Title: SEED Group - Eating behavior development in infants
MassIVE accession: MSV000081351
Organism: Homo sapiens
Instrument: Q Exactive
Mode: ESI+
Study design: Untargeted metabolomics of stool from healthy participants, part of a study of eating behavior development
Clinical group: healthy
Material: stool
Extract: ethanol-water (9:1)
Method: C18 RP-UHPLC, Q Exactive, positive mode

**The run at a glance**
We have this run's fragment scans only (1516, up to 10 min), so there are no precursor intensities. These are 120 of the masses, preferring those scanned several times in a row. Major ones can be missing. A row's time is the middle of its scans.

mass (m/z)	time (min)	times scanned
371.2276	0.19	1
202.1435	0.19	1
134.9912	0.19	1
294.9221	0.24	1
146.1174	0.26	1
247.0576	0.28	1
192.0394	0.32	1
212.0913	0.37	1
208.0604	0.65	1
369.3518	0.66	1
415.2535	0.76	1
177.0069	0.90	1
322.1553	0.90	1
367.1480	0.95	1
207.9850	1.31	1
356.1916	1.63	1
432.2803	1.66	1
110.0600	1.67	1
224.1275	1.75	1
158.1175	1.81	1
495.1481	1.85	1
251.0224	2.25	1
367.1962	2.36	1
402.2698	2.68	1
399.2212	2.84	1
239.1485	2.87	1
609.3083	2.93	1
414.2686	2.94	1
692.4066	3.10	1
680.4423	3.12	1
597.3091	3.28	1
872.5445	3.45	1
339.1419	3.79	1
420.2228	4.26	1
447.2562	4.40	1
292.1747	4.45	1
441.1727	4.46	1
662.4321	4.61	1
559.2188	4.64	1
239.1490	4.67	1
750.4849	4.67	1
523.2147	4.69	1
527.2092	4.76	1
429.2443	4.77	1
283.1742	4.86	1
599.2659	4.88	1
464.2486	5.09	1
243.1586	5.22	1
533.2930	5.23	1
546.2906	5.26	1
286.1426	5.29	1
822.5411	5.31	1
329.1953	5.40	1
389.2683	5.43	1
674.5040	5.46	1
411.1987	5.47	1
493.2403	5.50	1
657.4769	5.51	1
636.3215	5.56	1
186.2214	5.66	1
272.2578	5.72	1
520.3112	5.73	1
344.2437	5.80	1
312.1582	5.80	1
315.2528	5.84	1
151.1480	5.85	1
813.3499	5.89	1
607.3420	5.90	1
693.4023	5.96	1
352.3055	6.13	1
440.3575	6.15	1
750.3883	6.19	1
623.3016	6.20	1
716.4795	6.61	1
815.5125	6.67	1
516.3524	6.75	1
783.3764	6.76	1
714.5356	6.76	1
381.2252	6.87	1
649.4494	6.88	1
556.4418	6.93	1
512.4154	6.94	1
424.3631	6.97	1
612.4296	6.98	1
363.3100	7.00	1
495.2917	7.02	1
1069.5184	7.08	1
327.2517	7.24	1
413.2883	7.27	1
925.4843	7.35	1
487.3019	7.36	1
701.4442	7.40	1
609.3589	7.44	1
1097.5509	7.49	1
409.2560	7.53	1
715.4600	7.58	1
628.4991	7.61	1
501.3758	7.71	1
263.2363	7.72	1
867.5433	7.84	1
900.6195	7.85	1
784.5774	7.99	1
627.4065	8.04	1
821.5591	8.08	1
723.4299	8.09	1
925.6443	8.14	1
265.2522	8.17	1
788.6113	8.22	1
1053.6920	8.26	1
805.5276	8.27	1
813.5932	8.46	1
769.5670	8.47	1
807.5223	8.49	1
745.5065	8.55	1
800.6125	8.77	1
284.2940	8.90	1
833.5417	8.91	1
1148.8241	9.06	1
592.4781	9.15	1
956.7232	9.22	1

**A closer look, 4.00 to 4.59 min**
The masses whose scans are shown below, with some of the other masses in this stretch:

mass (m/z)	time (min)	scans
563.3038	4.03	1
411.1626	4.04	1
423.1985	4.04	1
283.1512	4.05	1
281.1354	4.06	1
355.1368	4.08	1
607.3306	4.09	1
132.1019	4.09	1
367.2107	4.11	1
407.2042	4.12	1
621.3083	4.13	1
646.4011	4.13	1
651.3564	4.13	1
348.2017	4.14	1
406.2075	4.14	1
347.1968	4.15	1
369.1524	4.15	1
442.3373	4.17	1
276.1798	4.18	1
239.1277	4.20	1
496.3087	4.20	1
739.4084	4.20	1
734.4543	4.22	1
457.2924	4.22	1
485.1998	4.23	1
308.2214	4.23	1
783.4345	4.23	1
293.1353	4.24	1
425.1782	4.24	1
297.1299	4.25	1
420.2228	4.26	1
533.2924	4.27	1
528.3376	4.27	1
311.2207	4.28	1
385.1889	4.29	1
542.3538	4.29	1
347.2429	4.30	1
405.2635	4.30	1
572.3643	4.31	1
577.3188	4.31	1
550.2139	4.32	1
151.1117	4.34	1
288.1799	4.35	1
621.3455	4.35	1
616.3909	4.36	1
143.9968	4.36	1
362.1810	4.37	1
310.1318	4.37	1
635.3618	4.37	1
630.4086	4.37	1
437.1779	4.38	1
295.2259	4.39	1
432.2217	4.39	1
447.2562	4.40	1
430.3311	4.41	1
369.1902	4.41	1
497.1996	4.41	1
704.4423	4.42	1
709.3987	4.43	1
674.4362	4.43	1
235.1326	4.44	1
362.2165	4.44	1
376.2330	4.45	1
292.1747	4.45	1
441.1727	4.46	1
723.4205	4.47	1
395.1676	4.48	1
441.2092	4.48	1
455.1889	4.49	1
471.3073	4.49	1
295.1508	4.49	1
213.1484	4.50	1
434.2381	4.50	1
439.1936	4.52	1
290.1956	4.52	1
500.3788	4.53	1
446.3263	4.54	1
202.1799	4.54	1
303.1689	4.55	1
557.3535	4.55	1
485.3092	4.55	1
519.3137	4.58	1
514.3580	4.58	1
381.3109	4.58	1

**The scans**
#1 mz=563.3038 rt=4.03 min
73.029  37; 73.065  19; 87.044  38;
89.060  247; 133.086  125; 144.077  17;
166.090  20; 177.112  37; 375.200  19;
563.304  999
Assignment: Likely formula C25H48O12 ([M+Na]+, ion C25H48NaO12+). Another ion of the same compound would help confirm this.
Peaks:
  73.029 = C3H5O2+
  73.065 = C4H9O+
  87.044 = C4H7O2+
  89.060 = C4H9O2+
  177.112 = C8H17O4+
  563.304 = precursor

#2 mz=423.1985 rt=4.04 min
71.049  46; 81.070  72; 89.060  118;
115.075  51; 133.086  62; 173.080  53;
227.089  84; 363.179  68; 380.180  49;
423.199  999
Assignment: Likely formula C20H32O8 ([M+Na]+, ion C20H32NaO8+).
Peaks:
  71.049 = C4H7O+
  81.070 = C6H9+
  89.060 = C4H9O2+
  115.075 = C6H11O2+
  173.080 = C8H13O4+
  227.089 = C9H16NaO5+
  380.180 = C18H29NaO7+•
  423.199 = precursor

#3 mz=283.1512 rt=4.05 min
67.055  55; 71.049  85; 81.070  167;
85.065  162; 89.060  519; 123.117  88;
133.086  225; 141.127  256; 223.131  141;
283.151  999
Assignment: Ion formula probably C13H24NaO5+.
Peaks:
  67.055 = C5H7+
  71.049 = C4H7O+
  81.070 = C6H9+
  85.065 = C5H9O+
  89.060 = C4H9O2+
  123.117 = C9H15+
  141.127 = C9H17O+
  223.131 = C11H20NaO3+
  283.151 = precursor

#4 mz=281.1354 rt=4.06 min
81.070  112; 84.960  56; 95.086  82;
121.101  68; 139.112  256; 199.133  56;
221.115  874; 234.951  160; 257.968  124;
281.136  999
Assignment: Reads as metal adduct ion.

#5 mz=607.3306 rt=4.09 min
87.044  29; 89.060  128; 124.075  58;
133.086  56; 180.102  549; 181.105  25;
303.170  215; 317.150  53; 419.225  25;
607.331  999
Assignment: Ion formula probably C29H51O13+. A better scan would help confirm this.

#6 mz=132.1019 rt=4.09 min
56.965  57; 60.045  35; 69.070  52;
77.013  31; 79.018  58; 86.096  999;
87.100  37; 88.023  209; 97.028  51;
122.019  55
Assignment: [M+H]+ of C6H13NO2; a weak lead is Leucine, CC(C)CC(N)C(=O)O or something close to it. Class: Carboxylic acids and derivatives.
Peaks:
  69.070 = C5H9+
  86.096 = C5H12N+

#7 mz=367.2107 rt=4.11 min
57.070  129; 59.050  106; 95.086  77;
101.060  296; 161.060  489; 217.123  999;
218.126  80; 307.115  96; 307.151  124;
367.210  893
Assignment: Ion formula probably C20H31O6+.
Peaks:
  57.070 = C4H9+
  59.050 = C3H7O+
  95.086 = C7H11+
  101.060 = C5H9O2+
  161.060 = C10H9O2+
  217.123 = C14H17O2+
  367.210 = precursor

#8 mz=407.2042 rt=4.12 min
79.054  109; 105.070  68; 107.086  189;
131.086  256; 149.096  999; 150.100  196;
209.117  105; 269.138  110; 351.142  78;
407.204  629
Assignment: Likely formula C20H32O7 ([M+Na]+, ion C20H32NaO7+).
Peaks:
  79.054 = C6H7+
  105.070 = C8H9+
  107.086 = C8H11+
  131.086 = C10H11+
  149.096 = C10H13O+
  209.117 = C12H17O3+
  269.138 = C14H21O5+
  351.142 = C16H24NaO7+
  407.204 = precursor

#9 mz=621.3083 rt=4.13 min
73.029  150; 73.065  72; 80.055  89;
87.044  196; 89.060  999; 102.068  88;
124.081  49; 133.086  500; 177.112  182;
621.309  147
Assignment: Likely formula C27H50O14 ([M+Na]+, ion C27H50NaO14+). Class: Carboxylic acids and derivatives. Another ion of the same compound would help confirm this.
Peaks:
  73.029 = C3H5O2+
  73.065 = C4H9O+
  87.044 = C4H7O2+
  89.060 = C4H9O2+
  177.112 = C8H17O4+
  621.309 = precursor

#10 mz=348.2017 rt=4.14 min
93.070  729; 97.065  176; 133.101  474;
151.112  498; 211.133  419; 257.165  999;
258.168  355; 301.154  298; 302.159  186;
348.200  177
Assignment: Ion formula probably C16H30NO7+.
Possible structures for C16H26O7 [M+NH4]+ (probability):
  p-Mentha-1,8-diene-6,7-diol 7-glucoside, C=C(C)C1CC=C(COC2OC(CO)C(O)C(O)C2O)C(O)C1 (15%)
  CC(C)(O)C1C=CC=C(COC2OC(CO)C(O)C(O)C2O)C1 (5%)
  something else (80%)
Peaks:
  93.070 = C7H9+
  97.065 = C6H9O+
  151.112 = C10H15O+
  211.133 = C12H19O3+
  302.159 = C14H24NO6+
  348.200 = precursor

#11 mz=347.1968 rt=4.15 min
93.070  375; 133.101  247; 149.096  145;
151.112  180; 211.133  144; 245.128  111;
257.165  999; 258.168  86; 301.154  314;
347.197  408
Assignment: Ion formula probably C19H27N2O4+. A better scan would help confirm this.
Peaks:
  93.070 = C7H9+
  149.096 = C10H13O+
  151.112 = C10H15O+
  211.133 = C12H19O3+
  245.128 = C14H17N2O2+
  257.165 = C16H21N2O+
  301.154 = C17H21N2O3+
  347.197 = precursor

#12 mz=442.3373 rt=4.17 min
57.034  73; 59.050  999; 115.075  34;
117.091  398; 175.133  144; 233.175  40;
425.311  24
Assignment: Likely PPG (7), CC(O)COC(C)COC(C)COC(C)COC(C)COC(C)COC(C)CO (C21H44O8, [M+NH4]+). Class: Organooxygen compounds.
Possible structures for C21H44O8 [M+NH4]+ (probability):
  PPG (7), CC(O)COC(C)COC(C)COC(C)COC(C)COC(C)COC(C)CO (86%)
  CC(O)COCC(C)OCC(C)OCC(C)OCC(C)OCC(C)OCC(C)O (3%)
  something else (11%)
Peaks:
  57.034 = C3H5O+
  59.050 = C3H7O+
  117.091 = C6H13O2+
  175.133 = C9H19O3+

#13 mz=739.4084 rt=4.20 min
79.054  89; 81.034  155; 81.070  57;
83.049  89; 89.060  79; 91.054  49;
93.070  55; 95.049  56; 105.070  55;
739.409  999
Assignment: Likely formula C33H64O16 ([M+Na]+, ion C33H64NaO16+). Another ion of the same compound would help confirm this.
Peaks:
  79.054 = C6H7+
  81.034 = C5H5O+
  81.070 = C6H9+
  83.049 = C5H7O+
  89.060 = C4H9O2+
  91.054 = C7H7+
  93.070 = C7H9+
  95.049 = C6H7O+
  105.070 = C8H9+
  739.409 = precursor

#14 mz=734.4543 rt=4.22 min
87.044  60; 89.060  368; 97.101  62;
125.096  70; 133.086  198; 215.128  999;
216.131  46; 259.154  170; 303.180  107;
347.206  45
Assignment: Elutes with scan 13, and the two masses fit one molecule, C33H64O16, as [M+Na]+ there and [M+NH4]+ here. That would make the ion C33H68NO16+.
Peaks:
  87.044 = C4H7O2+
  89.060 = C4H9O2+
  97.101 = C7H13+
  125.096 = C8H13O+
  215.128 = C11H19O4+
  259.154 = C13H23O5+
  303.180 = C15H27O6+
  347.206 = C17H31O7+

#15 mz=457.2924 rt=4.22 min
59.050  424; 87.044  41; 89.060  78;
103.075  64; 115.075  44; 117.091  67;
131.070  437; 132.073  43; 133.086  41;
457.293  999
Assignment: Small ions: 115.075 C6H11O2+, 89.060 C4H9O2+, 87.044 C4H7O2+, 59.050 C3H7O+. Candidate ion formulas, none certain: C28H41O5+ 0.19. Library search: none.

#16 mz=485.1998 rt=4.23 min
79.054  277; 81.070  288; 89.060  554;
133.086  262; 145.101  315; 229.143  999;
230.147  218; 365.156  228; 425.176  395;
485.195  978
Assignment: Small ions: 145.101 C11H13+, 89.060 C4H9O2+, 81.070 C6H9+, 79.054 C6H7+. No formula scored well. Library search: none.

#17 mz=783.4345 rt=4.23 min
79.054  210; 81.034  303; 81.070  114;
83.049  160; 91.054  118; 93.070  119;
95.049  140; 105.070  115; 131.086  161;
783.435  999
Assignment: Likely formula C35H68O17 ([M+Na]+, ion C35H68NaO17+). Another ion of the same compound would help confirm this.
Peaks:
  79.054 = C6H7+
  81.034 = C5H5O+
  81.070 = C6H9+
  83.049 = C5H7O+
  91.054 = C7H7+
  93.070 = C7H9+
  95.049 = C6H7O+
  105.070 = C8H9+
  131.086 = C10H11+
  783.435 = precursor

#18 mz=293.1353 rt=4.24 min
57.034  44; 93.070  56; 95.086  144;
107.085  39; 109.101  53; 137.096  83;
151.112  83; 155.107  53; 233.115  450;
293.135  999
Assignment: Ion formula probably C14H22NaO5+.
Peaks:
  57.034 = C3H5O+
  93.070 = C7H9+
  95.086 = C7H11+
  107.085 = C8H11+
  109.101 = C8H13+
  137.096 = C9H13O+
  151.112 = C10H15O+
  155.107 = C9H15O2+
  233.115 = C12H18NaO3+
  293.135 = precursor

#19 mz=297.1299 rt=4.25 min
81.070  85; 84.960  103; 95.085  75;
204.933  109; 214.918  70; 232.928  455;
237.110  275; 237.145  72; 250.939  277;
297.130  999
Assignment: Ion formula probably C13H22NaO6+. A better scan would help confirm this.

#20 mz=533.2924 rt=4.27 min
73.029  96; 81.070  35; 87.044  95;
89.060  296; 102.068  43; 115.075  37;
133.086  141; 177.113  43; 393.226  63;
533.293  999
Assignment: Likely formula C24H46O11 ([M+Na]+, ion C24H46NaO11+). Another ion of the same compound would help confirm this.
Peaks:
  73.029 = C3H5O2+
  81.070 = C6H9+
  87.044 = C4H7O2+
  89.060 = C4H9O2+
  115.075 = C6H11O2+
  177.113 = C8H17O4+
  393.226 = C22H33O6+
  533.293 = precursor

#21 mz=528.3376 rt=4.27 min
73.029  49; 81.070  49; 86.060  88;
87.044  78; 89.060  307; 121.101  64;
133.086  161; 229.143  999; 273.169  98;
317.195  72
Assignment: Comes out with scan 20, and together they fit one molecule, C24H46O11, as [M+Na]+ there and [M+NH4]+ here. So this ion is probably C24H50NO11+.
Possible structures for C24H46O11 [M+NH4]+ (probability):
  O=C(O)CCCCCCCCC(=O)OCCOCCOCCOCCOCCOCCOCCO (in silico) (10%)
  O=C(CCCCCCCCC(=O)OCCOCCOCCOCCO)OCCOCCOCCO (in silico) (4%)
  something else (86%)
Peaks:
  73.029 = C3H5O2+
  81.070 = C6H9+
  87.044 = C4H7O2+
  89.060 = C4H9O2+
  121.101 = C9H13+
  229.143 = C12H21O4+
  273.169 = C14H25O5+

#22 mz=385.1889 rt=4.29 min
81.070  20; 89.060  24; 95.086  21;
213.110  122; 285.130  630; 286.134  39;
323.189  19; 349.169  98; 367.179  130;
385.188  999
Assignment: Precursor loses H2O to 367.179, 2 H2O to 349.169. Candidate ion formulas, none certain: C17H29N4O4S+ 0.10. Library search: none.

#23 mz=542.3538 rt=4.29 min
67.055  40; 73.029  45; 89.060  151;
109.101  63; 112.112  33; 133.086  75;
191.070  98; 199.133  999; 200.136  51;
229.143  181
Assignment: Likely formula C25H48O11 ([M+NH4]+, ion C25H52NO11+).
Peaks:
  67.055 = C5H7+
  73.029 = C3H5O2+
  89.060 = C4H9O2+
  109.101 = C8H13+
  191.070 = C11H11O3+
  199.133 = C11H19O3+
  229.143 = C12H21O4+

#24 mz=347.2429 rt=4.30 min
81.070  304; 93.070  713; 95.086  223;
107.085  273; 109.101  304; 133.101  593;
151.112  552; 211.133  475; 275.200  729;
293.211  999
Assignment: A weak lead: FA 18:1;O4, C18H34O6, [M+H]+.
Peaks:
  81.070 = C6H9+
  93.070 = C7H9+
  95.086 = C7H11+
  107.085 = C8H11+
  109.101 = C8H13+
  151.112 = C10H15O+
  275.200 = C18H27O2+
  293.211 = C18H29O3+

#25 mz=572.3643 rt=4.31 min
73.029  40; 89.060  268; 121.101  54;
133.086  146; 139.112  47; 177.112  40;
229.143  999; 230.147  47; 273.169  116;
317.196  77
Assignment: Tentatively O=C(CCCCCCCCC(=O)OCCOCCOCCOCCO)OCCOCCOCCOCCO (C26H50O12, [M+NH4]+).
Possible structures for C26H50O12 [M+NH4]+ (probability):
  O=C(CCCCCCCCC(=O)OCCOCCOCCOCCO)OCCOCCOCCOCCO (66%)
  something else (34%)
Peaks:
  89.060 = C4H9O2+
  121.101 = C9H13+
  139.112 = C9H15O+
  229.143 = C12H21O4+
  273.169 = C14H25O5+

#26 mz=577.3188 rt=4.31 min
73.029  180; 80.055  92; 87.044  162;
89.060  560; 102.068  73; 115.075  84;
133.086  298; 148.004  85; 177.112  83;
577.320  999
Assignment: Appears at about the same time as scan 25, and together they fit one molecule, C26H50O12, as [M+NH4]+ there and [M+Na]+ here. Tentatively O=C(CCCCCCCCC(=O)OCCOCCOCCOCCO)OCCOCCOCCOCCO (C26H50O12, [M+Na]+). Another ion of the same compound would help confirm this.
Peaks:
  73.029 = C3H5O2+
  87.044 = C4H7O2+
  89.060 = C4H9O2+
  115.075 = C6H11O2+
  177.112 = C8H17O4+
  577.320 = precursor

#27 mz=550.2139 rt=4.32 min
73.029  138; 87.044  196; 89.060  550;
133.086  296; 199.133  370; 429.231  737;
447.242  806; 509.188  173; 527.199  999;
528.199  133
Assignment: Small ions: 89.060 C4H9O2+, 87.044 C4H7O2+, 73.029 C3H5O2+. No formula scored well. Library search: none.

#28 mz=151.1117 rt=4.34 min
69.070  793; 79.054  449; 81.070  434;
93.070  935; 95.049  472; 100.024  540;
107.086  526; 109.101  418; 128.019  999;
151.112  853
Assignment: Ion formula C10H15O+; adduct and structure open.
Peaks:
  69.070 = C5H9+
  79.054 = C6H7+
  81.070 = C6H9+
  93.070 = C7H9+
  95.049 = C6H7O+
  107.086 = C8H11+
  109.101 = C8H13+
  151.112 = precursor

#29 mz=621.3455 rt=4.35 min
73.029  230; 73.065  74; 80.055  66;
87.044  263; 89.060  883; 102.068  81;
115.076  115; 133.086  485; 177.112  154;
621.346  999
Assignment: Ion formula probably C28H54NaO13+. Another ion of the same compound would help confirm this.
Peaks:
  73.029 = C3H5O2+
  73.065 = C4H9O+
  87.044 = C4H7O2+
  89.060 = C4H9O2+
  115.076 = C6H11O2+
  177.112 = C8H17O4+
  621.346 = precursor

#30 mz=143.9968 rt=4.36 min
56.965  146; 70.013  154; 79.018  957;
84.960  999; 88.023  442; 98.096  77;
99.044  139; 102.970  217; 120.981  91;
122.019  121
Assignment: Reads as inorganic or metal-containing ion. A better scan would help confirm this.

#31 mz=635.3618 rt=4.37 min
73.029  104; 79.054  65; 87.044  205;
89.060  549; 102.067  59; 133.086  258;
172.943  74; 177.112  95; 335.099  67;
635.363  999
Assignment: Small ions: 89.060 C4H9O2+, 87.044 C4H7O2+, 79.054 C6H7+, 73.029 C3H5O2+. No formula scored well. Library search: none.

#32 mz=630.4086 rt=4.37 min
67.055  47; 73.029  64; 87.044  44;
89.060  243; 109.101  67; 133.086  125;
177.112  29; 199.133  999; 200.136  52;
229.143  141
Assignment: Ion formula probably C29H60NO13+.
Peaks:
  67.055 = C5H7+
  73.029 = C3H5O2+
  87.044 = C4H7O2+
  89.060 = C4H9O2+
  109.101 = C8H13+
  199.133 = C11H19O3+
  229.143 = C12H21O4+

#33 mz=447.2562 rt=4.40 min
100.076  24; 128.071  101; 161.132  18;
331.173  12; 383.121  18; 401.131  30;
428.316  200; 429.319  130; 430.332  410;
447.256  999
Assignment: Ion formula C20H40NaO9+; adduct and structure open. Another ion of the same compound would help confirm this.

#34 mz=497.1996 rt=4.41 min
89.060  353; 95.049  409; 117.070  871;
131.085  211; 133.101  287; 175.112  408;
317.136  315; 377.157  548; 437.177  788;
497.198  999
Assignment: Likely formula C22H34O11 ([M+Na]+, ion C22H34NaO11+).
Peaks:
  89.060 = C4H9O2+
  95.049 = C6H7O+
  117.070 = C9H9+
  131.085 = C10H11+
  175.112 = C12H15O+
  317.136 = C16H22NaO5+
  377.157 = C18H26NaO7+
  437.177 = C20H30NaO9+
  497.198 = precursor

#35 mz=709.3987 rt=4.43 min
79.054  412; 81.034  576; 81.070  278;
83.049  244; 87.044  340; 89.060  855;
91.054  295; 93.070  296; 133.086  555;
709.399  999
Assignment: Likely formula C32H62O15 ([M+Na]+, ion C32H62NaO15+).
Possible structures for C32H62O15 [M+Na]+ (probability):
  CCCCCCCC(=O)OCCOCCOCCOCCOCCOCCOCCOCCOCCOCCOCCOCC(=O)O (21%)
  CCCCC(CC)C(=O)OCCOCCOCCOCCOCCOCCOCCOCCOCCOCCOCCOCC(=O)O (15%)
  something else (64%)
Peaks:
  79.054 = C6H7+
  81.034 = C5H5O+
  81.070 = C6H9+
  83.049 = C5H7O+
  87.044 = C4H7O2+
  89.060 = C4H9O2+
  91.054 = C7H7+
  93.070 = C7H9+
  709.399 = precursor

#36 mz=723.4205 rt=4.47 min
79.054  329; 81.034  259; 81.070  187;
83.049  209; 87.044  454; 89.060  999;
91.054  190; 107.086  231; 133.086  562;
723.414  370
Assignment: Small ions: 107.086 C8H11+, 91.054 C7H7+, 89.060 C4H9O2+, 87.044 C4H7O2+, 83.049 C5H7O+, 81.070 C6H9+, 81.034 C5H5O+, 79.054 C6H7+. No formula scored well. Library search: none.

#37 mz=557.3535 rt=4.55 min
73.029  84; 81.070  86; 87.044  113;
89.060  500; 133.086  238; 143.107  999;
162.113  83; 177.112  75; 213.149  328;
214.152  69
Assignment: Likely formula C26H52O12 ([M+H]+, ion C26H53O12+).
Possible structures for C26H52O12 [M+H]+ (probability):
  CCCCCC(=O)OCCOCCOCCOCCOCCOCCOCCOCCOCCOCCO (29%)
  something else (71%)
Peaks:
  73.029 = C3H5O2+
  81.070 = C6H9+
  87.044 = C4H7O2+
  89.060 = C4H9O2+
  143.107 = C8H15O2+
  177.112 = C8H17O4+
  213.149 = C12H21O3+

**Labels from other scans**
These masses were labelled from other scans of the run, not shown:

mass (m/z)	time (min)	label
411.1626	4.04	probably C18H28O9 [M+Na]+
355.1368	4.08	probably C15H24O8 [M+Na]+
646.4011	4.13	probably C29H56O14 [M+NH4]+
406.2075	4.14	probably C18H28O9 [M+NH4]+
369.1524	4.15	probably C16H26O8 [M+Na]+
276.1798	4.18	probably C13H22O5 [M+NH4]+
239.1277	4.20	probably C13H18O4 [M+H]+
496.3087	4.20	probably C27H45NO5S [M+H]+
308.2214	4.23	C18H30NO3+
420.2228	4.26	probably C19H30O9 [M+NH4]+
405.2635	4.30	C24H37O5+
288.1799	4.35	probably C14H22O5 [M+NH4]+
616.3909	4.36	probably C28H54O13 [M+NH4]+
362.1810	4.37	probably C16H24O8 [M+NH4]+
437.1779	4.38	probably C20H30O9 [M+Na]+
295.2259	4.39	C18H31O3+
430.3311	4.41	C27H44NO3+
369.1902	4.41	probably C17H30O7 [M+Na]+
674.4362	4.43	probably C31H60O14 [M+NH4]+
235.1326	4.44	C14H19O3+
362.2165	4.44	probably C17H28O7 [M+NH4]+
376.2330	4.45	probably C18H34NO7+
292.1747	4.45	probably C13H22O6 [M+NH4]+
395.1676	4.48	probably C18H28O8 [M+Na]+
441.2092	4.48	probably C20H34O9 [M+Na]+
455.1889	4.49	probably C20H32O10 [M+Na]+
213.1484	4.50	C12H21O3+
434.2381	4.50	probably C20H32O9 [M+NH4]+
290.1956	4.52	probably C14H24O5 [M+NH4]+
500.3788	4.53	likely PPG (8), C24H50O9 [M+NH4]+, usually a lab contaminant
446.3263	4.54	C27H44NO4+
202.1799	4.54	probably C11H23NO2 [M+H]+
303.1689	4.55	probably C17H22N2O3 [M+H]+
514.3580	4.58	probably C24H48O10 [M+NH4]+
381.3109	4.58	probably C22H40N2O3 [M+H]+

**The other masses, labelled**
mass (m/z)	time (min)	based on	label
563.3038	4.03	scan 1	probably C25H48O12 [M+Na]+
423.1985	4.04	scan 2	probably C20H32O8 [M+Na]+
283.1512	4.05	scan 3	tentatively C13H24NaO5+
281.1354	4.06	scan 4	probably a metal adduct ion
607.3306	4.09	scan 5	tentatively C29H51O13+
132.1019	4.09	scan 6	tentatively Leucine or an isomer, C6H13NO2 [M+H]+
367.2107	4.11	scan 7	tentatively C20H31O6+
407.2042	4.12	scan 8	probably C20H32O7 [M+Na]+
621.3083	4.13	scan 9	probably C27H50O14 [M+Na]+
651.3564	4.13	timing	probably [M+Na]+ of the molecule that gives 646.4011 (C29H56O14)
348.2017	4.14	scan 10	tentatively C16H30NO7+
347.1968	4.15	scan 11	tentatively C19H27N2O4+
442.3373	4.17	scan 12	likely PPG (7), C21H44O8 [M+NH4]+, usually a lab contaminant
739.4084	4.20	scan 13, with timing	probably [M+Na]+ of the molecule that gives 734.4543 (C33H64O16)
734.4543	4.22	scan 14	probably C33H64O16 [M+NH4]+
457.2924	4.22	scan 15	unassigned
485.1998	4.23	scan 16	unassigned
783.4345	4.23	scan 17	probably C35H68O17 [M+Na]+
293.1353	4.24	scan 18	tentatively C14H22NaO5+
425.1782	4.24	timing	probably [M+Na]+ of the molecule that gives 420.2228 (C19H30O9)
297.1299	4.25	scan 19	tentatively C13H22NaO6+
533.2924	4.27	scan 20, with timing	probably [M+Na]+ of the molecule that gives 528.3376 (C24H46O11)
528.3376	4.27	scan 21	probably C24H46O11 [M+NH4]+
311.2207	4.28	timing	probably [M+H-2H2O]+ of the molecule that gives 347.2429 (tentatively FA 18:1;O4)
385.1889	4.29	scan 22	unassigned
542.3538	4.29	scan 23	probably C25H48O11 [M+NH4]+
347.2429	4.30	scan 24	tentatively FA 18:1;O4, C18H34O6 [M+H]+
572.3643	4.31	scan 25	tentatively O=C(CCCCCCCCC(=O)OCCOCCOCCOCCO)OCCOCCOCCOCCO, C26H50O12 [M+NH4]+, usually a lab contaminant
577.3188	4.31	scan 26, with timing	probably [M+Na]+ of the molecule that gives 572.3643 (tentatively O=C(CCCCCCCCC(=O)OCCOCCOCCOCCO)OCCOCCOCCOCCO), usually a lab contaminant
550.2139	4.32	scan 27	unassigned
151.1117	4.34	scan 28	C10H15O+
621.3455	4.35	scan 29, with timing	probably [M+Na]+ of the molecule that gives 616.3909 (C28H54O13)
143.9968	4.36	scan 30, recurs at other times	probably an inorganic or metal-containing ion (perhaps background, or a peak's tail)
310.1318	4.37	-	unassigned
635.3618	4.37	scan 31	unassigned
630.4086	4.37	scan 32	tentatively C29H60NO13+
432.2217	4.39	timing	probably [M+NH4]+ of the molecule that gives 437.1779 (C20H30O9)
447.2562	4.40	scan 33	probably C20H40NaO9+
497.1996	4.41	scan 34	probably C22H34O11 [M+Na]+
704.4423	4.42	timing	probably [M+NH4]+ of the molecule that gives 709.3987 (C32H62O15)
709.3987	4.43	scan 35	probably C32H62O15 [M+Na]+
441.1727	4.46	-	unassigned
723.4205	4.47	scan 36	unassigned
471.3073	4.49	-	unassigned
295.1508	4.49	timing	probably [M+Na]+ of the molecule that gives 290.1956 (C14H24O5)
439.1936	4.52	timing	probably [M+Na]+ of the molecule that gives 434.2381 (C20H32O9)
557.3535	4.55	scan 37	probably C26H52O12 [M+H]+
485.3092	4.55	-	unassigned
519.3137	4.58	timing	probably [M+Na]+ of the molecule that gives 514.3580 (C24H48O10)

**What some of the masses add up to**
- At 4.13 min, 2 masses probably come from one molecule, C29H56O14: 646.4011 [M+NH4]+ and 651.3564 [M+Na]+.
- At 4.22 min, 2 masses probably come from one molecule, C33H64O16: 734.4543 [M+NH4]+ and 739.4084 [M+Na]+.
- At 4.26 min, 2 masses probably come from one molecule, C19H30O9: 420.2228 [M+NH4]+ and 425.1782 [M+Na]+.
- At 4.27 min, 2 masses probably come from one molecule, C24H46O11: 528.3376 [M+NH4]+ and 533.2924 [M+Na]+.
- At 4.30 min, 2 masses probably come from one molecule, tentatively FA 18:1;O4 (C18H34O6): 347.2429 [M+H]+ and 311.2207 [M+H-2H2O]+.
- At 4.31 min, 2 masses probably come from one molecule, tentatively O=C(CCCCCCCCC(=O)OCCOCCOCCOCCO)OCCOCCOCCOCCO (C26H50O12), usually a lab contaminant: 572.3643 [M+NH4]+ and 577.3188 [M+Na]+.
- At 4.36 min, 2 masses probably come from one molecule, C28H54O13: 616.3909 [M+NH4]+ and 621.3455 [M+Na]+.
- At 4.38 min, 2 masses probably come from one molecule, C20H30O9: 437.1779 [M+Na]+ and 432.2217 [M+NH4]+.
- At 4.43 min, 2 masses probably come from one molecule, C32H62O15: 709.3987 [M+Na]+ and 704.4423 [M+NH4]+.
- At 4.50 min, 2 masses probably come from one molecule, C20H32O9: 434.2381 [M+NH4]+ and 439.1936 [M+Na]+.
- At 4.52 min, 2 masses probably come from one molecule, C14H24O5: 290.1956 [M+NH4]+ and 295.1508 [M+Na]+.
- At 4.58 min, 2 masses probably come from one molecule, C24H48O10: 514.3580 [M+NH4]+ and 519.3137 [M+Na]+.